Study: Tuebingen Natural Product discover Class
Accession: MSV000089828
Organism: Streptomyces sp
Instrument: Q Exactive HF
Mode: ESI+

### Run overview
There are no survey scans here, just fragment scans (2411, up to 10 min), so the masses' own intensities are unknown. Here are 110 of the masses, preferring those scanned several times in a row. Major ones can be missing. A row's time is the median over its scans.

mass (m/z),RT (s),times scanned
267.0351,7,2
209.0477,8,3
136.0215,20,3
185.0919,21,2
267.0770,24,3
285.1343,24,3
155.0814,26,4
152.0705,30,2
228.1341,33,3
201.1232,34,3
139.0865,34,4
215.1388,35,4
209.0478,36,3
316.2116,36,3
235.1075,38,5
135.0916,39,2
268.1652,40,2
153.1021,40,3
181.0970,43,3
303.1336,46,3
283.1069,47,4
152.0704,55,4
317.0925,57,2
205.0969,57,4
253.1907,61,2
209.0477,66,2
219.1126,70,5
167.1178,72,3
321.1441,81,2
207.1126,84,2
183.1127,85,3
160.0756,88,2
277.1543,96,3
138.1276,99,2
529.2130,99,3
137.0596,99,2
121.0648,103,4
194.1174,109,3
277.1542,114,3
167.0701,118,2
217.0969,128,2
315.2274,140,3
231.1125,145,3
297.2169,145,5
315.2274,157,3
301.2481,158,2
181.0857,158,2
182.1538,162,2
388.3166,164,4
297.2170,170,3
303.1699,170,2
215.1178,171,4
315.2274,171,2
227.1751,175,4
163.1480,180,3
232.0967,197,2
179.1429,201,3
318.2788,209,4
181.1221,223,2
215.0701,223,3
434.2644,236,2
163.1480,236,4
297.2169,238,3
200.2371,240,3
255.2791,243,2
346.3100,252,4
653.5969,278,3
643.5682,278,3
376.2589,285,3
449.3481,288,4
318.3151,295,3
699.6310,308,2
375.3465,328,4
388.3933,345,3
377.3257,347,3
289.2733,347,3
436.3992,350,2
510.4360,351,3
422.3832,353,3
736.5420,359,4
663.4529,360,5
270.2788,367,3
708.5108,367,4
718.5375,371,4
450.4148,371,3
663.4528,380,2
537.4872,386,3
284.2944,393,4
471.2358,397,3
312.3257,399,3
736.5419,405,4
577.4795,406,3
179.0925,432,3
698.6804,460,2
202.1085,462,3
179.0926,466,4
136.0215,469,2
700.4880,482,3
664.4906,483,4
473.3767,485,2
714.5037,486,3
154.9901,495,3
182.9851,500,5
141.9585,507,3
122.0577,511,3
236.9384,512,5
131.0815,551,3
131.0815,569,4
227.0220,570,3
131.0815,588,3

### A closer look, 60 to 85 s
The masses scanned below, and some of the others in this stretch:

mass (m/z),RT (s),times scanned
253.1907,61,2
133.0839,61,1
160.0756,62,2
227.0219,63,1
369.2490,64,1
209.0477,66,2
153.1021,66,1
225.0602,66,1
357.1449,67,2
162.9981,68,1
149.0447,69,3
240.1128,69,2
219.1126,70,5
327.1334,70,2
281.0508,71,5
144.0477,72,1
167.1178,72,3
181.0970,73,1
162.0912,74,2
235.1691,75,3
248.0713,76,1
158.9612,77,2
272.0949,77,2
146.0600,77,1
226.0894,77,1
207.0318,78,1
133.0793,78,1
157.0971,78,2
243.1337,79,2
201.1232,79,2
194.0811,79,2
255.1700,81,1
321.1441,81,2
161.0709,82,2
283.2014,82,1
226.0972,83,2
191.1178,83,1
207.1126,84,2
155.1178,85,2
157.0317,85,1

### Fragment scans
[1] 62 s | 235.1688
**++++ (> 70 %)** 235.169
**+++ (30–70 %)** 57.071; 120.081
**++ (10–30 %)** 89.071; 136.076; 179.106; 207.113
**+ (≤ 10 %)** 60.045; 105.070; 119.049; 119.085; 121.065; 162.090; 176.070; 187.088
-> Losses from the precursor: C4H8 to 179.106. Low-mass fragments fit 121.065 C8H9O+, 119.085 C9H11+, 105.070 C8H9+. No confident formula. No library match.

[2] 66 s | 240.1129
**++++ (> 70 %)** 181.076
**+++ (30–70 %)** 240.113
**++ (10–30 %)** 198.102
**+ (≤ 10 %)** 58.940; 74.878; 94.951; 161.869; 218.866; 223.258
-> Likely formula C14H13N3O ([M+H]+, ion C14H14N3O+). Confidence 0.84.
Assigned peaks: 181.076 C12H9N2+ | 198.102 C12H12N3+ | 240.113 C14H14N3O+ precursor

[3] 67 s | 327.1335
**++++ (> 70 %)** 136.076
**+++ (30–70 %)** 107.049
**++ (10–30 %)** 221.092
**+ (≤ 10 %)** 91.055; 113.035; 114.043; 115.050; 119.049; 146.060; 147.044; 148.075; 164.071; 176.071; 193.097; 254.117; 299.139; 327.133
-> [M+H]+ of C18H18N2O4; probably O=C1NC(Cc2ccc(O)cc2)C(=O)NC1Cc1ccc(O)cc1 or a near isomer. Confidence 0.79.
Assigned peaks: 107.049 C7H7O+ | 136.076 C8H10NO+ | 221.092 C11H13N2O3+ | 254.117 C16H16NO2+ | 299.139 C17H19N2O3+ | 327.133 C18H19N2O4+ precursor

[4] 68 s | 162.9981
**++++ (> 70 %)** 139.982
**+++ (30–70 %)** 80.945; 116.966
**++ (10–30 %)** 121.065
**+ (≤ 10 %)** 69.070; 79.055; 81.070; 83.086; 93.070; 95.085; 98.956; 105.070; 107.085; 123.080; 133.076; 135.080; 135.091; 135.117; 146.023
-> Likely inorganic or metal-containing ion. Confidence 0.80.

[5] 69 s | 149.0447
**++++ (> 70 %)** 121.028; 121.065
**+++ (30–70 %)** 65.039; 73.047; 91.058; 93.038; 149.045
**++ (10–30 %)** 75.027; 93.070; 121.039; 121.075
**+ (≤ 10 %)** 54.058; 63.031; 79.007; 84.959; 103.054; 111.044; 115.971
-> Low-mass fragments fit 121.039 C6H5N2O+, 111.044 C6H7O2+. No confident formula. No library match.

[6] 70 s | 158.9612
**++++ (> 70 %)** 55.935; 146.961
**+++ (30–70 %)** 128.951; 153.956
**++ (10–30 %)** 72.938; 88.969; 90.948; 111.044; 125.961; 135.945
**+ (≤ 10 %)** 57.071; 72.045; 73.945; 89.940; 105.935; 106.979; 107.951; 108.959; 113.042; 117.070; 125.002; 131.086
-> Likely inorganic or metal-containing ion. Confidence 0.80.

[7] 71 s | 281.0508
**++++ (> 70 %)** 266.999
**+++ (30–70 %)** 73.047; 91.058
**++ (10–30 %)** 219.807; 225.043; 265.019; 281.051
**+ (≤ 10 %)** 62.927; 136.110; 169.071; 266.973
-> Likely siloxane background ion. Confidence 0.95.

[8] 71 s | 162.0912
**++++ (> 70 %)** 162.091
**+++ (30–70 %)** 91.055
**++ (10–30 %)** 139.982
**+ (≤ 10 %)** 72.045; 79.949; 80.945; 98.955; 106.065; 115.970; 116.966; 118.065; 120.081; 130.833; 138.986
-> Ion formula C10H12NO+; adduct and structure open. Confidence 0.99.
Assigned peaks: 72.045 C3H6NO+ | 91.055 C7H7+ | 118.065 C8H8N+ | 120.081 C8H10N+ | 162.091 C10H12NO+ precursor
Chance of each structure for C10H13NO2 [M+H-H2O]+: 2-aminoethyl 2-phenylacetate, NCCOC(=O)Cc1ccccc1 0.31 | not listed 0.69

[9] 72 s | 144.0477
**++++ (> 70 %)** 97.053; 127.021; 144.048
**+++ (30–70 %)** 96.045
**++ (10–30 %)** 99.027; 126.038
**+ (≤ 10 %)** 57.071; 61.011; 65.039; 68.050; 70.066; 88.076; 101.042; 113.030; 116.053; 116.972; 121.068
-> Ion formula C6H10NOS+; adduct and structure open. Confidence 1.00.
Assigned peaks: 68.050 C4H6N+ | 70.066 C4H8N+ | 96.045 C5H6NO+ | 99.027 C5H7S+ | 126.038 C6H8NS+ | 127.021 C6H7OS+ | 144.048 C6H10NOS+ precursor

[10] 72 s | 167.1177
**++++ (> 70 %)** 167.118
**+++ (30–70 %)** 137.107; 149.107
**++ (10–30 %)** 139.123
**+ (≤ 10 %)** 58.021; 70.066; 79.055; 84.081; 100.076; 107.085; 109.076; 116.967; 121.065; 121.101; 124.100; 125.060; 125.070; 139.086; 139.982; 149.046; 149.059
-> Ion formula C9H15N2O+; adduct and structure open. Confidence 0.99.
Assigned peaks: 70.066 C4H8N+ | 79.055 C6H7+ | 84.081 C5H10N+ | 100.076 C5H10NO+ | 107.085 C8H11+ | 109.076 C6H9N2+ | 121.065 C8H9O+ | 125.070 C6H9N2O+ | 137.107 C8H13N2+ | 139.086 C7H11N2O+ | 139.123 C8H15N2+ | 149.107 C9H13N2+ | 167.118 C9H15N2O+ precursor

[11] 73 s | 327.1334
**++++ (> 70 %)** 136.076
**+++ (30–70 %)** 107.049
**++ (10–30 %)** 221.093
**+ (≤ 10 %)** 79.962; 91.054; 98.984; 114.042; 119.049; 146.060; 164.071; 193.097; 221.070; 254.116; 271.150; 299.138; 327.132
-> [M+H]+ of C18H18N2O4; probably O=C1NC(Cc2ccc(O)cc2)C(=O)NC1Cc1ccc(O)cc1 or a near isomer. Confidence 0.78.
Assigned peaks: 107.049 C7H7O+ | 136.076 C8H10NO+ | 221.093 C11H13N2O3+ | 299.138 C17H19N2O3+ | 327.132 C18H19N2O4+ precursor

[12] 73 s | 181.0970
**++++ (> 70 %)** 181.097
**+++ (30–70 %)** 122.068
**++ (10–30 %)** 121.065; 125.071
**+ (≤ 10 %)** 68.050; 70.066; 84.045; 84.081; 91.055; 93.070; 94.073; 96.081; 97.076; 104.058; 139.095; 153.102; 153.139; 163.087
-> Ion formula C9H13N2O2+; adduct and structure open. Confidence 0.99.
Assigned peaks: 70.066 C4H8N+ | 84.045 C4H6NO+ | 121.065 C8H9O+ | 125.071 C6H9N2O+ | 153.102 C8H13N2O+ | 181.097 C9H13N2O2+ precursor

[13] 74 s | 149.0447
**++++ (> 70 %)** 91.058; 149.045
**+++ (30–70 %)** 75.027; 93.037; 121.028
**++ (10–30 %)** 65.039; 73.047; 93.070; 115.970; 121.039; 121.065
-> No confident formula. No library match.

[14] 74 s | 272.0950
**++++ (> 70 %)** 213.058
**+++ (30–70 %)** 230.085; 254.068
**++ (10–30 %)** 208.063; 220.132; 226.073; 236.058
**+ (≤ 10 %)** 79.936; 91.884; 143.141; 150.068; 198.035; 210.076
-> Likely formula C12H17NO4S ([M+H]+, ion C12H18NO4S+). This scan alone may not settle the call. Confidence 0.90.
Assigned peaks: 210.076 C10H12NO4+ | 213.058 C10H13O3S+ | 230.085 C10H16NO3S+

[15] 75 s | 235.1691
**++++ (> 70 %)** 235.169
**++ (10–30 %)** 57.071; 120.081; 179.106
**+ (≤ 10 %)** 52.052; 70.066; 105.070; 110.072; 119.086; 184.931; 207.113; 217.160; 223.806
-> Losses from the precursor: H2O to 217.160, C4H8 to 179.106. Low-mass fragments fit 119.086 C9H11+, 105.070 C8H9+. No confident formula. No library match.

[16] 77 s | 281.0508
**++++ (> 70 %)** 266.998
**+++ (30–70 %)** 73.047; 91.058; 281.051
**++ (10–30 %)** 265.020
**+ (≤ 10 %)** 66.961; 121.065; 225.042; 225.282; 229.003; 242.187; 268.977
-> Likely siloxane background ion. Confidence 0.95.

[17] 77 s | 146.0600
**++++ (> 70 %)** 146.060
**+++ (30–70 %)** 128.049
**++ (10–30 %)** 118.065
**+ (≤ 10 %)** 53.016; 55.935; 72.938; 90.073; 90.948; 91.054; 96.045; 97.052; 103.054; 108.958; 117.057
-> Ion formula C9H8NO+; adduct and structure open. Confidence 1.00.
Assigned peaks: 91.054 C7H7+ | 118.065 C8H8N+ | 128.049 C9H6N+ | 146.060 C9H8NO+ precursor

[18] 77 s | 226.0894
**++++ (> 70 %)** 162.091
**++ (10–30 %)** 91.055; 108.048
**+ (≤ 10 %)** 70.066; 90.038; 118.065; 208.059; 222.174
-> Likely formula C11H15NO2S ([M+H]+, ion C11H16NO2S+). Confidence 0.95. Likely class: Benzene and substituted derivatives.
Assigned peaks: 90.038 C3H8NS+ | 91.055 C7H7+ | 108.048 C3H10NOS+ | 162.091 C10H12NO+
Chance of each structure for C11H15NO2S [M+H]+: CS(=O)CCNC(=O)Cc1ccccc1 (in silico) 0.20 | not listed 0.80

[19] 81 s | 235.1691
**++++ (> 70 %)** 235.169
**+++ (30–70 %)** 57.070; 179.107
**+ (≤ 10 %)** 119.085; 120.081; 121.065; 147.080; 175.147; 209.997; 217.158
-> Losses from the precursor: H2O to 217.158, C4H8 to 179.107, C2H4O2 to 175.147. Low-mass fragments fit 121.065 C8H9O+. No confident formula. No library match.

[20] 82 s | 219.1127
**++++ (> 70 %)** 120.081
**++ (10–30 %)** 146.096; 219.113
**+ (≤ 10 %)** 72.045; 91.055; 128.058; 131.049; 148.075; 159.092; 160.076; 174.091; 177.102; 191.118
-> Ion formula C12H15N2O2+; adduct and structure open. Confidence 1.00.
Assigned peaks: 72.045 C3H6NO+ | 120.081 C8H10N+ | 146.096 C10H12N+ | 160.076 C10H10NO+ | 174.091 C11H12NO+ | 191.118 C11H15N2O+ | 219.113 C12H15N2O2+ precursor
Chance of each structure for C12H14N2O2 [M+H]+: Cyclo(L-Phe-Ala), CC1NC(=O)C(Cc2ccccc2)NC1=O 0.46 | not listed 0.54

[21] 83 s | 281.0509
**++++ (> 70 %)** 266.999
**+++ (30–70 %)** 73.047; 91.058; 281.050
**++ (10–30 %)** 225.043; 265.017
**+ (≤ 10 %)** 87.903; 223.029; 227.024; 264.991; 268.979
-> Likely siloxane background ion. Confidence 0.95.

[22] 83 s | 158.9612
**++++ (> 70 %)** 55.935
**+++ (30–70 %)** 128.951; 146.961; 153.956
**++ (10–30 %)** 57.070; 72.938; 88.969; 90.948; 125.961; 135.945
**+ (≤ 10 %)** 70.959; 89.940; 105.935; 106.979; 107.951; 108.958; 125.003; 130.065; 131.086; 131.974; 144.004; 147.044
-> Likely inorganic or metal-containing ion. Confidence 0.80.

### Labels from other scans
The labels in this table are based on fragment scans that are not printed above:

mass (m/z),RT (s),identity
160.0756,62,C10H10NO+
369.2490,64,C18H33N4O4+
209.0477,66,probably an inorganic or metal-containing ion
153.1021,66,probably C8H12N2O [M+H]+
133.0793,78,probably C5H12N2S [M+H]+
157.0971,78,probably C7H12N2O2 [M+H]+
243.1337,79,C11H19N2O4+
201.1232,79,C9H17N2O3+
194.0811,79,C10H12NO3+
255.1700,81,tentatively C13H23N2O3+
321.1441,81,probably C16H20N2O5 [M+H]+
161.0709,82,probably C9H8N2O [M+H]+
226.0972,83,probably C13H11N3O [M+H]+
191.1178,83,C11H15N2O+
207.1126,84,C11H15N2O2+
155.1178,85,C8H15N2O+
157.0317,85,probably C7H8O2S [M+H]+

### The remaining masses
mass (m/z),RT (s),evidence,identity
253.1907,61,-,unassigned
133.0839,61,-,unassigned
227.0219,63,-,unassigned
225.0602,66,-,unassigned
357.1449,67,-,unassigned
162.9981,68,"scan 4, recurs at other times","probably an inorganic or metal-containing ion (perhaps background, or a peak's tail)"
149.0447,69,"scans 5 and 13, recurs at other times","unassigned (perhaps background, or a peak's tail)"
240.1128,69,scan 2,probably C14H13N3O [M+H]+
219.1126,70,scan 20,C12H15N2O2+
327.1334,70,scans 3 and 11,"likely O=C1NC(Cc2ccc(O)cc2)C(=O)NC1Cc1ccc(O)cc1 or an isomer, C18H18N2O4 [M+H]+"
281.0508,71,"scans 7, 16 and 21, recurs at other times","probably a siloxane background ion (perhaps background, or a peak's tail)"
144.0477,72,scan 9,C6H10NOS+
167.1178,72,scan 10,C9H15N2O+
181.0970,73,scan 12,C9H13N2O2+
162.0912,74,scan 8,C10H12NO+
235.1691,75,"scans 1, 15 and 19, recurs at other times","unassigned (perhaps background, or a peak's tail)"
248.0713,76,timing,probably [M+Na]+ of the molecule that gives 226.0894 (C11H15NO2S)
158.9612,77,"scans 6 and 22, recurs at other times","probably an inorganic or metal-containing ion (perhaps background, or a peak's tail)"
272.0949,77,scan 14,probably C12H17NO4S [M+H]+
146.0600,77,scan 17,C9H8NO+
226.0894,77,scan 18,probably C11H15NO2S [M+H]+
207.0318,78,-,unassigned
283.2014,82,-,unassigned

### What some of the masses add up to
- At 77 s, 2 masses probably come from one molecule, C11H15NO2S: 226.0894 [M+H]+ and 248.0713 [M+Na]+.